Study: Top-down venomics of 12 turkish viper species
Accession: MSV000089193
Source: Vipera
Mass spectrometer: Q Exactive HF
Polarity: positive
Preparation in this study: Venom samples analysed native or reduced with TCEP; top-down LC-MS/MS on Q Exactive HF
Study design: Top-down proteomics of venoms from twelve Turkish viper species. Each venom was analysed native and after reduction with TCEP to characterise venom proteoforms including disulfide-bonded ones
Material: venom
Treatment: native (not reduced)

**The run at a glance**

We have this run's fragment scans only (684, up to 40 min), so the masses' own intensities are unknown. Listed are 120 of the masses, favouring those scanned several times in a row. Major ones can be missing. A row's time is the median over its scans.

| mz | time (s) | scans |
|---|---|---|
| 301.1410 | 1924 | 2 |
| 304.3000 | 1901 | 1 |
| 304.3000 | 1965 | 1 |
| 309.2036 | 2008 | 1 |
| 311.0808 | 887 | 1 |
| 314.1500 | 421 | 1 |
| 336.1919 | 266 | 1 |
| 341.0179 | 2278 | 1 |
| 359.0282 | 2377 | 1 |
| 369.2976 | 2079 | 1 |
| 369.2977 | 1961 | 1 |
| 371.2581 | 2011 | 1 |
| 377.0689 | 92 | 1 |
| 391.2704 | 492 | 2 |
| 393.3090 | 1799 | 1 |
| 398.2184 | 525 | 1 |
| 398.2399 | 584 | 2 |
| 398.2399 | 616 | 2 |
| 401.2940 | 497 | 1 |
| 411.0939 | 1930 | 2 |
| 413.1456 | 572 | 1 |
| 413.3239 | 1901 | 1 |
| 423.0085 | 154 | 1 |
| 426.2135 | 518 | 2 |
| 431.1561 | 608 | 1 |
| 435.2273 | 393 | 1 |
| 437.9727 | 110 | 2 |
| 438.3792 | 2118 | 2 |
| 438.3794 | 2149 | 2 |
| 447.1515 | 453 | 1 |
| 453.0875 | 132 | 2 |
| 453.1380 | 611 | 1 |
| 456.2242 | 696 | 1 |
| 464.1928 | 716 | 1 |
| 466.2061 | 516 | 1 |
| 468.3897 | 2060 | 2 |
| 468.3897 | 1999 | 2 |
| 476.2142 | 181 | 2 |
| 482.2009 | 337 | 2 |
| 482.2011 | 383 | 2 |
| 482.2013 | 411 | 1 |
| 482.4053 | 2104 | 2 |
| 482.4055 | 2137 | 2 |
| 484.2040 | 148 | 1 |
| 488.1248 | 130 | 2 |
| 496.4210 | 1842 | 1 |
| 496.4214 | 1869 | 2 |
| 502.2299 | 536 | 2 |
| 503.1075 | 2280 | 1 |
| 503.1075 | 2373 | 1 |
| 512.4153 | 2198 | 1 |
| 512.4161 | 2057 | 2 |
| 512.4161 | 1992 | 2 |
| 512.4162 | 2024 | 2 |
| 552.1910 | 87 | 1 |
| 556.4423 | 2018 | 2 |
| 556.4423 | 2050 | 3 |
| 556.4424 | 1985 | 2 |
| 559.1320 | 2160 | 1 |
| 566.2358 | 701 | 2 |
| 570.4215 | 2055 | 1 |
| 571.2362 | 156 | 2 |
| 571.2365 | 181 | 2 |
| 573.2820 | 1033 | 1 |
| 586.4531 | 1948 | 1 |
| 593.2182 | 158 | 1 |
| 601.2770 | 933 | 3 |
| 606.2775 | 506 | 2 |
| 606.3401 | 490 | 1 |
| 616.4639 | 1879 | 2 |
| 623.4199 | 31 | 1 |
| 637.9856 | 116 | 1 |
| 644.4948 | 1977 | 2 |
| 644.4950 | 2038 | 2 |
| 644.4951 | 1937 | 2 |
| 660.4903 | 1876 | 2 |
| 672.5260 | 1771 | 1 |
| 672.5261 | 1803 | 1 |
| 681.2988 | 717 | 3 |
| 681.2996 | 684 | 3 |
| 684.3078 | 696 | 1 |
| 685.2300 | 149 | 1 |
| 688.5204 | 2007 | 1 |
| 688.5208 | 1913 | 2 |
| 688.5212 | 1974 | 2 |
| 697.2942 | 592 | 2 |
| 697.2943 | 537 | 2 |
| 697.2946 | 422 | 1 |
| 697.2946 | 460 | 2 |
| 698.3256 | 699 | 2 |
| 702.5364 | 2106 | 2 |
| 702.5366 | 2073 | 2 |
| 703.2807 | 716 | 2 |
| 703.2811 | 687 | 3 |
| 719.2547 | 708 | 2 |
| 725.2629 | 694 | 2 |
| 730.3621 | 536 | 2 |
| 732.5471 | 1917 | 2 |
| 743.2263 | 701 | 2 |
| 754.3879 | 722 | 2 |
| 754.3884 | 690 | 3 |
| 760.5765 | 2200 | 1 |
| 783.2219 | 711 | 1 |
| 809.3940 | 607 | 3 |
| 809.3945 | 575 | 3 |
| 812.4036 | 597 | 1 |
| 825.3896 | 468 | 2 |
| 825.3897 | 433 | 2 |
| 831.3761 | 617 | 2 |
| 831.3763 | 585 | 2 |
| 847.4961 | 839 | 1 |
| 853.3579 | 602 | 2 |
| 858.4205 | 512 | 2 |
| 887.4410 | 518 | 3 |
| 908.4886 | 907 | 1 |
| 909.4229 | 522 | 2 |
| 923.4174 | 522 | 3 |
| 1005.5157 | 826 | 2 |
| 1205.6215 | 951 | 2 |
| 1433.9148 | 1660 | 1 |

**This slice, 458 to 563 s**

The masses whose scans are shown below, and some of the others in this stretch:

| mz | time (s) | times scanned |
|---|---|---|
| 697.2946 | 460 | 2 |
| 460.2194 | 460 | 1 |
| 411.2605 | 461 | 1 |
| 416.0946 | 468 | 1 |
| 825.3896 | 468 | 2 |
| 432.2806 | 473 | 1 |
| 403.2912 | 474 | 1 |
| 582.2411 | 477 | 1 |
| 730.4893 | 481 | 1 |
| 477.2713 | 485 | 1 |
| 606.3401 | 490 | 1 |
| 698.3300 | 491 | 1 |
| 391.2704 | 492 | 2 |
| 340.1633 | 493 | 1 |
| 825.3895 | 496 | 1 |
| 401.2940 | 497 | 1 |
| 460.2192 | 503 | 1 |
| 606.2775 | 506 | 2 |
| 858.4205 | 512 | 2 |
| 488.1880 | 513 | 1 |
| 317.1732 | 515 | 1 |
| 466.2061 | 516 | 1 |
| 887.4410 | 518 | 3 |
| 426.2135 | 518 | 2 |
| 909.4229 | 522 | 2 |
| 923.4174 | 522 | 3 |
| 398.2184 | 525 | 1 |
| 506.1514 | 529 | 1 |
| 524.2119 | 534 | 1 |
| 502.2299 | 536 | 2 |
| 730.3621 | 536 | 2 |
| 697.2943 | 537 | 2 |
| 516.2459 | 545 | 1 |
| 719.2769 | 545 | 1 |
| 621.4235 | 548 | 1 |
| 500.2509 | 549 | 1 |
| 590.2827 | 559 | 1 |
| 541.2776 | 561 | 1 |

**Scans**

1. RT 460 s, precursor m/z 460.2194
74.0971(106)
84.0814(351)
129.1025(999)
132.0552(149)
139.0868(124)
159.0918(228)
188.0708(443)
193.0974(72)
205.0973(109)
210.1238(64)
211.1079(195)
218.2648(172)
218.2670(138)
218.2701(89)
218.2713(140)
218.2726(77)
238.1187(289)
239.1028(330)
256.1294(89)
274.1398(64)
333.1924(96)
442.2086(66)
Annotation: Low-mass fragments fit 159.0918 C10H11N2+, 129.1025 C6H13N2O+, 84.0814 C5H10N+, 74.0971 C4H12N+. Possible markers: 159.0918 (tryptophan immonium), 84.0814 (lysine or pipecolate immonium). Formula candidates: C22H30N5O6+ 0.46. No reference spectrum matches.

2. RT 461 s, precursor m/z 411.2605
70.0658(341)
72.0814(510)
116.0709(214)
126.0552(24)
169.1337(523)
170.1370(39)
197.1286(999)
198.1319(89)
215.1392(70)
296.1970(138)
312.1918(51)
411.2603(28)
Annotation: Likely formula C20H34N4O5 ([M+H]+, ion C20H35N4O5+).
Structure candidates for C20H34N4O5 [M+H]+, most likely first:
- CC(C)C(N)C(=O)N1CCCC1C(=O)NC(C(=O)N1CCCC1C(=O)O)C(C)C (in silico), p=0.21
- Pro-Val-Val-Pro, CC(C)C(NC(=O)C1CCCN1)C(=O)NC(C(=O)N1CCCC1C(=O)O)C(C)C, p=0.04
- something else, p=0.75
Fragment ions:
- m/z 70.0658 C4H8N+
- m/z 72.0814 C4H10N+
- m/z 116.0709 C5H10NO2+
- m/z 169.1337 C9H17N2O+
- m/z 197.1286 C10H17N2O2+
- m/z 215.1392 C10H19N2O3+ (loss of C10H16N2O2)
- m/z 296.1970 C15H26N3O3+ (loss of C5H9NO2)
- m/z 312.1918 C15H26N3O4+ (loss of C5H9NO)
- m/z 411.2603 C20H35N4O5+ precursor

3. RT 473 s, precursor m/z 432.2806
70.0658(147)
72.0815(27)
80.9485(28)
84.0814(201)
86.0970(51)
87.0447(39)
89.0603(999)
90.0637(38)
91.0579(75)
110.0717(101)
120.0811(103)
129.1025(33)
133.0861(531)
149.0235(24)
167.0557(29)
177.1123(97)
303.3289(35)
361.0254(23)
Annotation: Composition C18H42NO10+; not identified further. Class: Organooxygen compounds.
Fragment ions:
- m/z 89.0603 C4H9O2+
- m/z 133.0861 C6H13O3+
- m/z 177.1123 C8H17O4+

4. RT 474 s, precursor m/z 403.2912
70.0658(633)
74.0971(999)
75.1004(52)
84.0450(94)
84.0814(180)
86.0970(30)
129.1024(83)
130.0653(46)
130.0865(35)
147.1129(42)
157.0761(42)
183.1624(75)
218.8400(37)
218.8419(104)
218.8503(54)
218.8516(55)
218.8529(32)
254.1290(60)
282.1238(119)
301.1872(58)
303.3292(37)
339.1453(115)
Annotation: Low-mass fragments fit 84.0814 C5H10N+, 84.0450 C4H6NO+, 74.0971 C4H12N+, 70.0658 C4H8N+. Possible markers: 84.0814 (lysine or pipecolate immonium), 70.0658 (proline immonium). Formula candidates: C19H39N4O5+ 0.18. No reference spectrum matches.

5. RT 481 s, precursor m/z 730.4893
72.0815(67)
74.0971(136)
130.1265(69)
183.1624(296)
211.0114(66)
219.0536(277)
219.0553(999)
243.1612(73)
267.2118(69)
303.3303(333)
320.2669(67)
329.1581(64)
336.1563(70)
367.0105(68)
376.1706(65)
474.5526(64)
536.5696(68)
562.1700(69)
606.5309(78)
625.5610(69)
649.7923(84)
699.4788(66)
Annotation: Low-mass fragments fit 74.0971 C4H12N+, 72.0815 C4H10N+. No formula scored well. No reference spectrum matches.

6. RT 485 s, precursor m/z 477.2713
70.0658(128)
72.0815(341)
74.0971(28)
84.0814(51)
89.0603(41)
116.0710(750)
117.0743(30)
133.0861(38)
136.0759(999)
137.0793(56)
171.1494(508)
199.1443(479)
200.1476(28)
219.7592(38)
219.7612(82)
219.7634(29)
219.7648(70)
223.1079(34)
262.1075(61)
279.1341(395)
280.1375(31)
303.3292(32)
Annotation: Likely formula C24H36N4O6 ([M+H]+, ion C24H37N4O6+).
Structure candidates for C24H36N4O6 [M+H]+, most likely first:
- CC(C)C(N)C(=O)NC(C(=O)NC(Cc1ccc(O)cc1)C(=O)N1CCCC1C(=O)O)C(C)C (in silico), p=0.22
- something else, p=0.78
Fragment ions:
- m/z 70.0658 C4H8N+
- m/z 72.0815 C4H10N+
- m/z 84.0814 C5H10N+
- m/z 116.0710 C5H10NO2+
- m/z 136.0759 C8H10NO+
- m/z 171.1494 C9H19N2O+
- m/z 199.1443 C10H19N2O2+
- m/z 262.1075 C14H16NO4+
- m/z 279.1341 C14H19N2O4+ (loss of C10H18N2O2)

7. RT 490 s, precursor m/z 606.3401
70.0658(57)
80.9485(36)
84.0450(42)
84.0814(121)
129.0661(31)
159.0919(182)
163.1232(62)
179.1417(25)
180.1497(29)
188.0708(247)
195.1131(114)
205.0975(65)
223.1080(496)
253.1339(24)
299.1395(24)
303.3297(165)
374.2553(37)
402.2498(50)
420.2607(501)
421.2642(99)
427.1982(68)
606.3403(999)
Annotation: Low-mass fragments fit 163.1232 C10H15N2+, 159.0919 C10H11N2+, 129.0661 C5H9N2O2+, 84.0814 C5H10N+, 84.0450 C4H6NO+, 70.0658 C4H8N+. Possible markers: 159.0919 (tryptophan immonium), 84.0814 (lysine or pipecolate immonium). No formula scored well. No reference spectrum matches.

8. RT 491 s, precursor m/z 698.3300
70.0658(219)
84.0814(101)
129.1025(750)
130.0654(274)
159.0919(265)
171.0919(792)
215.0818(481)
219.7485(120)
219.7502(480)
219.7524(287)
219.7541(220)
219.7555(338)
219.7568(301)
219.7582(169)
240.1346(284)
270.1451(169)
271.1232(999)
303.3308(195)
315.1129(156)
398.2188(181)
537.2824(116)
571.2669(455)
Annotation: Low-mass fragments fit 171.0919 C11H11N2+, 159.0919 C10H11N2+, 130.0654 C9H8N+, 129.1025 C6H13N2O+, 84.0814 C5H10N+, 70.0658 C4H8N+. Possible markers: 159.0919 (tryptophan immonium), 130.0654 (indole methylene), 70.0658 (proline immonium). No formula scored well. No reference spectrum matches.

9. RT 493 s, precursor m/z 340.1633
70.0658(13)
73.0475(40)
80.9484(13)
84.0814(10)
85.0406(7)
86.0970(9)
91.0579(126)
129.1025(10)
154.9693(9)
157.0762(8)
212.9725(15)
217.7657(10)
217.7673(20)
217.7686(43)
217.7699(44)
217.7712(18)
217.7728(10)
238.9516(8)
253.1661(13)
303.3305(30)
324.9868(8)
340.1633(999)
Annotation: Low-mass fragments fit 157.0762 C10H9N2+, 129.1025 C6H13N2O+, 86.0970 C5H12N+, 85.0406 C3H5N2O+, 84.0814 C5H10N+, 70.0658 C4H8N+. No formula scored well. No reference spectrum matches.

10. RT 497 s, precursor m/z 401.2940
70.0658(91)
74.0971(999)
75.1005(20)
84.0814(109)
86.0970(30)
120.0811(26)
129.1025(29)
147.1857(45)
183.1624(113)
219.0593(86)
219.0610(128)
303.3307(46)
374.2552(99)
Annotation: Low-mass fragments fit 84.0814 C5H10N+, 74.0971 C4H12N+, 70.0658 C4H8N+. No formula scored well. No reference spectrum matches.

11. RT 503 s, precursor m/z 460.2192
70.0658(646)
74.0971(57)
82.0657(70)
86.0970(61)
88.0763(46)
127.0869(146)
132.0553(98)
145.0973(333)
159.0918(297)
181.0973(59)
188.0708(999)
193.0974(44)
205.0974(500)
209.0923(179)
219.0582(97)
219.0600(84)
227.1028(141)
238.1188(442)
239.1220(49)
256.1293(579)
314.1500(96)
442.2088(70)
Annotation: Likely formula C22H29N5O6 ([M+H]+, ion C22H30N5O6+).
Fragment ions:
- m/z 70.0658 C4H8N+
- m/z 74.0971 C4H12N+
- m/z 82.0657 C5H8N+
- m/z 86.0970 C5H12N+
- m/z 88.0763 C4H10NO+
- m/z 127.0869 C6H11N2O+
- m/z 132.0553 C7H6N3+
- m/z 145.0973 C6H13N2O2+
- m/z 159.0918 C10H11N2+
- m/z 181.0973 C9H13N2O2+
- m/z 188.0708 C11H10NO2+
- m/z 193.0974 C10H13N2O2+
- m/z 205.0974 C11H13N2O2+
- m/z 209.0923 C10H13N2O3+
- m/z 227.1028 C10H15N2O4+
- m/z 238.1188 C11H16N3O3+
- m/z 256.1293 C11H18N3O4+
- m/z 314.1500 C17H20N3O3+ (loss of C5H10N2O3)
- m/z 442.2088 C22H28N5O5+ (loss of H2O)

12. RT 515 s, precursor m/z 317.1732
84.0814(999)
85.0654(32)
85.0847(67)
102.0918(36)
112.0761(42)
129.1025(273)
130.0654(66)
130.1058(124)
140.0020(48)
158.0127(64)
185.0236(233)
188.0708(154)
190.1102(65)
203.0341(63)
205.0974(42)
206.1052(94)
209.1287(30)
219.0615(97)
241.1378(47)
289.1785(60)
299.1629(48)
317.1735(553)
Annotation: Low-mass fragments fit 130.0654 C9H8N+, 129.1025 C6H13N2O+, 84.0814 C5H10N+. Possible markers: 84.0814 (lysine or pipecolate immonium). No formula scored well. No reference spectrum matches.

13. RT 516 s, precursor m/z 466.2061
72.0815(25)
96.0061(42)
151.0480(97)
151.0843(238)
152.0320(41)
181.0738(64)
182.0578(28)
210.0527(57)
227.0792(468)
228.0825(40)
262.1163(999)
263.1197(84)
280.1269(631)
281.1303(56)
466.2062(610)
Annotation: Likely NCCCCC(NC(=O)C1CCC(=O)N1)C(=O)NC(Cc1c[nH]c2ccccc12)C(=O)O or a close isomer (C22H29N5O5, [M+Na]+).
Fragment ions:
- m/z 96.0061 C2H3NNaO2+
- m/z 151.0480 C5H8N2NaO2+
- m/z 151.0843 C6H12N2NaO+
- m/z 152.0320 C5H7NNaO3+
- m/z 181.0738 C10H10N2Na+
- m/z 210.0527 C11H9NNaO2+
- m/z 280.1269 C11H19N3NaO4+ (loss of C11H10N2O)
- m/z 466.2062 C22H29N5NaO5+ precursor

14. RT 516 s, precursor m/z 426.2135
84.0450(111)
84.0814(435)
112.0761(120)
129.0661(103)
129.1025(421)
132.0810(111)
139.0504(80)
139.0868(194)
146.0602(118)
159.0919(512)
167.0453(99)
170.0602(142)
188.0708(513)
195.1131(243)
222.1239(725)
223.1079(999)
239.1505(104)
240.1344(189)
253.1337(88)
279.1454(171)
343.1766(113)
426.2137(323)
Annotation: Composition C22H28N5O4+; not identified further.
Fragment ions:
- m/z 84.0450 C4H6NO+
- m/z 84.0814 C5H10N+
- m/z 112.0761 C6H10NO+
- m/z 129.0661 C5H9N2O2+
- m/z 129.1025 C6H13N2O+
- m/z 132.0810 C9H10N+
- m/z 139.0504 C6H7N2O2+
- m/z 139.0868 C7H11N2O+
- m/z 146.0602 C9H8NO+
- m/z 159.0919 C10H11N2+
- m/z 167.0453 C7H7N2O3+
- m/z 170.0602 C11H8NO+
- m/z 188.0708 C11H10NO2+
- m/z 195.1131 C10H15N2O2+
- m/z 222.1239 C11H16N3O2+
- m/z 223.1079 C11H15N2O3+
- m/z 239.1505 C11H19N4O2+ (loss of C11H9NO2)
- m/z 240.1344 C11H18N3O3+ (loss of C11H10N2O)
- m/z 253.1337 C16H17N2O+ (loss of C6H11N3O3)
- m/z 279.1454 C13H19N4O3+ (loss of C9H9NO)
- m/z 343.1766 C18H23N4O3+ (loss of C4H5NO)
- m/z 426.2137 C22H28N5O4+ precursor

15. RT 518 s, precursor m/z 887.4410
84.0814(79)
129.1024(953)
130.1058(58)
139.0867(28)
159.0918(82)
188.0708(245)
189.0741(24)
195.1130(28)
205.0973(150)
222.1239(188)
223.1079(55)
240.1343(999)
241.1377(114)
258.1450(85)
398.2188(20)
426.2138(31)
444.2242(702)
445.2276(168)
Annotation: Elutes with scan 13, and the two masses fit one molecule, C22H29N5O5, as [M+Na]+ there and [2M+H]+ here. That would make the ion C44H59N10O10+.
Fragment ions:
- m/z 84.0814 C5H10N+
- m/z 129.1024 C6H13N2O+
- m/z 159.0918 C10H11N2+
- m/z 188.0708 C11H10NO2+
- m/z 205.0973 C11H13N2O2+
- m/z 222.1239 C11H16N3O2+
- m/z 223.1079 C11H15N2O3+
- m/z 240.1343 C11H18N3O3+
- m/z 258.1450 C11H20N3O4+

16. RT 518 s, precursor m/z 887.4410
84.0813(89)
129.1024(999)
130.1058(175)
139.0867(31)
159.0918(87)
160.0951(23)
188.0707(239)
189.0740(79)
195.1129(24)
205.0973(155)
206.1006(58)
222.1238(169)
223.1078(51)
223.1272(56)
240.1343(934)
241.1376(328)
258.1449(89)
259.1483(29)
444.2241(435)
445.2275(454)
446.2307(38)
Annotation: Appears at about the same time as scan 13, and the two masses fit one molecule, C22H29N5O5, as [M+Na]+ there and [2M+H]+ here. The ion is then C44H59N10O10+.
Fragment ions:
- m/z 84.0813 C5H10N+
- m/z 129.1024 C6H13N2O+
- m/z 159.0918 C10H11N2+
- m/z 188.0707 C11H10NO2+
- m/z 205.0973 C11H13N2O2+
- m/z 222.1238 C11H16N3O2+
- m/z 223.1078 C11H15N2O3+
- m/z 240.1343 C11H18N3O3+
- m/z 258.1449 C11H20N3O4+

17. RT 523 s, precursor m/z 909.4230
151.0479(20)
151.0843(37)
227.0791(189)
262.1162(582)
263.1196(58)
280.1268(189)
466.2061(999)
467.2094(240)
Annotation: Composition C44H58N10NaO10+; not identified further.

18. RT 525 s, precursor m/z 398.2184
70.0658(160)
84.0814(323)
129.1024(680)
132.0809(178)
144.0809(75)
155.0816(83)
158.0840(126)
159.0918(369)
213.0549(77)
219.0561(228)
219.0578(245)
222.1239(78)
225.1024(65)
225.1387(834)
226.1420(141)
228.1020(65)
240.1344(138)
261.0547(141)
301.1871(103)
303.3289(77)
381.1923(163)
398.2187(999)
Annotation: Best ion formula, uncertain: C21H28N5O3+.
Fragment ions:
- m/z 70.0658 C4H8N+
- m/z 84.0814 C5H10N+
- m/z 129.1024 C6H13N2O+
- m/z 132.0809 C9H10N+
- m/z 144.0809 C10H10N+
- m/z 155.0816 C7H11N2O2+
- m/z 158.0840 C10H10N2+•
- m/z 159.0918 C10H11N2+
- m/z 213.0549 C13H9O3+ (loss of C8H19N5)
- m/z 222.1239 C11H16N3O2+ (loss of C10H12N2O)
- m/z 225.1024 C14H13N2O+ (loss of C7H15N3O2)
- m/z 225.1387 C15H17N2+ (loss of C6H11N3O3)
- m/z 228.1020 C14H14NO2+ (loss of C7H14N4O)
- m/z 240.1344 C11H18N3O3+ (loss of C10H10N2)
- m/z 381.1923 C21H25N4O3+ (loss of NH3)
- m/z 398.2187 C21H28N5O3+ precursor

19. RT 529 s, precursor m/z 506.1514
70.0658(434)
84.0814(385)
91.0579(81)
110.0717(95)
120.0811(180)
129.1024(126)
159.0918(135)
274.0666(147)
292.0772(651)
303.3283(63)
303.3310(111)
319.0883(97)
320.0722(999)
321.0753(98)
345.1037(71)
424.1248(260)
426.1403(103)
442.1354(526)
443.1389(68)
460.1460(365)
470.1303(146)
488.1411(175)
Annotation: Neutral losses: H2O to 488.1411, CH2O2 to 460.1460, CH2O2 + H2O to 442.1354. Low-mass fragments fit 159.0918 C10H11N2+, 120.0811 C8H10N+, 110.0717 C5H8N3+, 84.0814 C5H10N+, 70.0658 C4H8N+. Possible markers: 120.0811 (phenylalanine immonium), 84.0814 (lysine or pipecolate immonium), 70.0658 (proline immonium). No formula scored well. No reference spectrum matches.

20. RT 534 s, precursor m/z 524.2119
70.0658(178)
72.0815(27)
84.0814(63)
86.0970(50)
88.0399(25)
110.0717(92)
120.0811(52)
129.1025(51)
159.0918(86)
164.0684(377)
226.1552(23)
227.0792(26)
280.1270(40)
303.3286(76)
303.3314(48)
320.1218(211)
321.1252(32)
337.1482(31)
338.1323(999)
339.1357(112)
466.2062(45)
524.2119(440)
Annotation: Best ion formula, uncertain: C24H31N5NaO7+.
Fragment ions:
- m/z 70.0658 C4H8N+
- m/z 84.0814 C5H10N+
- m/z 86.0970 C5H12N+
- m/z 110.0717 C5H8N3+
- m/z 120.0811 C8H10N+
- m/z 129.1025 C6H13N2O+
- m/z 159.0918 C10H11N2+
- m/z 164.0684 C7H11NNaO2+
- m/z 338.1323 C13H21N3NaO6+ (loss of C11H10N2O)
- m/z 466.2062 C22H29N5NaO5+ (loss of C2H2O2)
- m/z 524.2119 C24H31N5NaO7+ precursor

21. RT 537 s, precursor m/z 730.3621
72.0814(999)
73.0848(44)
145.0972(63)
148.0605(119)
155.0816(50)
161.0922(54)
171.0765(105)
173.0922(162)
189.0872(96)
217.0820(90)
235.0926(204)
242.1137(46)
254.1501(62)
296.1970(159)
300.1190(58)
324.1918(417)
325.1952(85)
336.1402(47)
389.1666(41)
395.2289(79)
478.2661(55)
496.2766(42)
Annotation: Likely formula C31H51N7O13 ([M+H]+, ion C31H52N7O13+).
Fragment ions:
- m/z 72.0814 C4H10N+
- m/z 145.0972 C6H13N2O2+
- m/z 148.0605 C5H10NO4+
- m/z 155.0816 C7H11N2O2+
- m/z 161.0922 C6H13N2O3+
- m/z 171.0765 C7H11N2O3+
- m/z 173.0922 C7H13N2O3+
- m/z 189.0872 C7H13N2O4+
- m/z 217.0820 C8H13N2O5+
- m/z 235.0926 C8H15N2O6+
- m/z 242.1137 C10H16N3O4+
- m/z 254.1501 C12H20N3O3+
- m/z 296.1970 C15H26N3O3+

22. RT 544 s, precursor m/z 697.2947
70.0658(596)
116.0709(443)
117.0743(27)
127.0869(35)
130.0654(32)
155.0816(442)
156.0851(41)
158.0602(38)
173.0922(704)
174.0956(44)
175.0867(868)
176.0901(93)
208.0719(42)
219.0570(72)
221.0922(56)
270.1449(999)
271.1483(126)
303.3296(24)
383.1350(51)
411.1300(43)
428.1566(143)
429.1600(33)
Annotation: Likely formula C32H40N8O10 ([M+H]+, ion C32H41N8O10+).
Structure candidates for C32H40N8O10 [M+H]+, most likely first:
- NC(=O)CC(NC(=O)C1CCC(=O)N1)C(=O)NC(Cc1c[nH]c2ccc(O)cc12)C(=O)N1CCCC1C(=O)NCC(=O)N1CCCC1C(=O)O (in silico), p=0.10
- something else, p=0.90
Fragment ions:
- m/z 70.0658 C4H8N+
- m/z 116.0709 C5H10NO2+
- m/z 155.0816 C7H11N2O2+
- m/z 173.0922 C7H13N2O3+
- m/z 175.0867 C10H11N2O+
- m/z 208.0719 C9H10N3O3+
- m/z 221.0922 C11H13N2O3+
- m/z 270.1449 C12H20N3O4+

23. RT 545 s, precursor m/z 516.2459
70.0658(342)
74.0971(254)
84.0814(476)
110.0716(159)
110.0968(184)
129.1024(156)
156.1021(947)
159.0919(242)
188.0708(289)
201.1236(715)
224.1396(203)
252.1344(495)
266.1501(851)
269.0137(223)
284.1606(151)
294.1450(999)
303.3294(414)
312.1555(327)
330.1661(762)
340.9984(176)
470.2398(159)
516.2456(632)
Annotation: Low-mass fragments fit 159.0919 C10H11N2+, 110.0968 C7H12N+, 110.0716 C5H8N3+, 84.0814 C5H10N+, 74.0971 C4H12N+, 70.0658 C4H8N+. Possible markers: 159.0919 (tryptophan immonium), 110.0716 (histidine immonium), 84.0814 (lysine or pipecolate immonium). Formula candidates: C25H34N5O7+ 0.17. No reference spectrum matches.

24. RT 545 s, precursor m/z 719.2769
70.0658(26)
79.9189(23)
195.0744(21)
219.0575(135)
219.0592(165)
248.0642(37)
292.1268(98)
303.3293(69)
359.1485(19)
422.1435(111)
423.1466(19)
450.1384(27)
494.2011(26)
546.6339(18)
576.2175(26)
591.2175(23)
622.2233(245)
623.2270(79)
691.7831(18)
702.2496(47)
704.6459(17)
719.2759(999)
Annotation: Likely formula C32H40N8O10 ([M+Na]+, ion C32H40N8NaO10+). Class: Polypeptides. Another ion of the same compound would help confirm this.
Fragment ions:
- m/z 70.0658 C4H8N+
- m/z 622.2233 C27H33N7NaO9+ (loss of C5H7NO)
- m/z 702.2496 C32H37N7NaO10+ (loss of NH3)
- m/z 719.2759 C32H40N8NaO10+ precursor

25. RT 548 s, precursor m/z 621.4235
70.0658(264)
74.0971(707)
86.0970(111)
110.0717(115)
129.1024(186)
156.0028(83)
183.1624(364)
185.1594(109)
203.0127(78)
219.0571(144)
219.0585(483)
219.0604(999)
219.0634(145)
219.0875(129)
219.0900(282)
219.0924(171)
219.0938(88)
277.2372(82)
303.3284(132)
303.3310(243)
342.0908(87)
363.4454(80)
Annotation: Low-mass fragments fit 110.0717 C5H8N3+, 86.0970 C5H12N+, 74.0971 C4H12N+, 70.0658 C4H8N+. Possible markers: 70.0658 (proline immonium). No formula scored well. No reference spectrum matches.

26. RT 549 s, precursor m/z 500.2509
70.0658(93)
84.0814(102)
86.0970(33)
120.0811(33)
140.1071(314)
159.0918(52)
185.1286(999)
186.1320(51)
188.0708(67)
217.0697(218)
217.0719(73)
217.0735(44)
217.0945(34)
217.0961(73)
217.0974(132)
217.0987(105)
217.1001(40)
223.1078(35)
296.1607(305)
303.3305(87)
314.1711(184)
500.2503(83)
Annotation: Low-mass fragments fit 159.0918 C10H11N2+, 84.0814 C5H10N+, 70.0658 C4H8N+. No formula scored well. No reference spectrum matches.

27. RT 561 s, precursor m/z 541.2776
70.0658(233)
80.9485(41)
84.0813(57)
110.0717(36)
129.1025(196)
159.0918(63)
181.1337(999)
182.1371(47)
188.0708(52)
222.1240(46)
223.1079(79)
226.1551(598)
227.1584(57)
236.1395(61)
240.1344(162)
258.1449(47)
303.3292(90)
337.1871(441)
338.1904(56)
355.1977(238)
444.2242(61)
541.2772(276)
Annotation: Best ion formula, uncertain: C27H37N6O6+.
Fragment ions:
- m/z 70.0658 C4H8N+
- m/z 84.0813 C5H10N+
- m/z 129.1025 C6H13N2O+
- m/z 159.0918 C10H11N2+
- m/z 181.1337 C10H17N2O+
- m/z 188.0708 C11H10NO2+
- m/z 222.1240 C11H16N3O2+
- m/z 223.1079 C11H15N2O3+
- m/z 226.1551 C11H20N3O2+
- m/z 236.1395 C12H18N3O2+
- m/z 240.1344 C11H18N3O3+
- m/z 258.1449 C11H20N3O4+
- m/z 337.1871 C16H25N4O4+
- m/z 355.1977 C16H27N4O5+ (loss of C11H10N2O)
- m/z 444.2242 C22H30N5O5+ (loss of C5H7NO)
- m/z 541.2772 C27H37N6O6+ precursor

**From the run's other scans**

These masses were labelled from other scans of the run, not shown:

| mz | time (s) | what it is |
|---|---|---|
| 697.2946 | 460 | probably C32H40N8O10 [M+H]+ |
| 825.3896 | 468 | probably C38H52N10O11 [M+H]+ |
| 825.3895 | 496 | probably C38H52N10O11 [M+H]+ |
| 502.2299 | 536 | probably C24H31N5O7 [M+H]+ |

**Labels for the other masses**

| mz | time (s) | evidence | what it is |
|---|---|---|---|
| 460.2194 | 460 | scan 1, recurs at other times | unknown (perhaps background, or a peak's tail) |
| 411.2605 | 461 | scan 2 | probably C20H34N4O5 [M+H]+ |
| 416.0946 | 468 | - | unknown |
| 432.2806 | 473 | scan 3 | C18H42NO10+ |
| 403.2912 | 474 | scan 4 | unknown |
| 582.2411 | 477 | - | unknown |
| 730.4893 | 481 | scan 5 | unknown |
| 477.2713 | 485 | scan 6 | probably C24H36N4O6 [M+H]+ |
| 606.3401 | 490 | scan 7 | unknown |
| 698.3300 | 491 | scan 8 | unknown |
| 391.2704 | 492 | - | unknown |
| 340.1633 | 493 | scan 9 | unknown |
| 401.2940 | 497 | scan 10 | unknown |
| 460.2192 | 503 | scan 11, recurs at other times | probably C22H29N5O6 [M+H]+ (perhaps background, or a peak's tail) |
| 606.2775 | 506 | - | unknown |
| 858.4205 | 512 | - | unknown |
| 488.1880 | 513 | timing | probably [M+2Na-H]+ of the molecule that gives 466.2061 (C22H29N5O5) |
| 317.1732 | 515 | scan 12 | unknown |
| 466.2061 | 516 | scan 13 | likely NCCCCC(NC(=O)C1CCC(=O)N1)C(=O)NC(Cc1c[nH]c2ccccc12)C(=O)O or an isomer, C22H29N5O5 [M+Na]+ |
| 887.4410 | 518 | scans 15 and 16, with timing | probably [2M+H]+ of the molecule that gives 466.2061 (C22H29N5O5) |
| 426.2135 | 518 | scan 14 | C22H28N5O4+ |
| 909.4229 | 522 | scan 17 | C44H58N10NaO10+ |
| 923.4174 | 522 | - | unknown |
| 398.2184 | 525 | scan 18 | tentatively C21H28N5O3+ |
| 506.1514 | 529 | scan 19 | unknown |
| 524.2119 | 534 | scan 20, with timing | probably [M+Na]+ of the molecule that gives 502.2299 (C24H31N5O7) |
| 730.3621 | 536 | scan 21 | probably C31H51N7O13 [M+H]+ |
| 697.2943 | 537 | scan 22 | probably C32H40N8O10 [M+H]+ |
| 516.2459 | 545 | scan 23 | unknown |
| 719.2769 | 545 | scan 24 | probably C32H40N8O10 [M+Na]+ |
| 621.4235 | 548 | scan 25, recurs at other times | unknown (perhaps background, or a peak's tail) |
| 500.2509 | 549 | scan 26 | unknown |
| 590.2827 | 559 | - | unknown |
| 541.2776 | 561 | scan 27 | tentatively C27H37N6O6+ |

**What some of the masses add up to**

- At 516 s, 3 masses probably come from one molecule, likely NCCCCC(NC(=O)C1CCC(=O)N1)C(=O)NC(Cc1c[nH]c2ccccc12)C(=O)O or an isomer (C22H29N5O5): 466.2061 [M+Na]+, 488.1880 [M+2Na-H]+ and 887.4410 [2M+H]+.
- At 536 s, 2 masses probably come from one molecule, C24H31N5O7: 502.2299 [M+H]+ and 524.2119 [M+Na]+.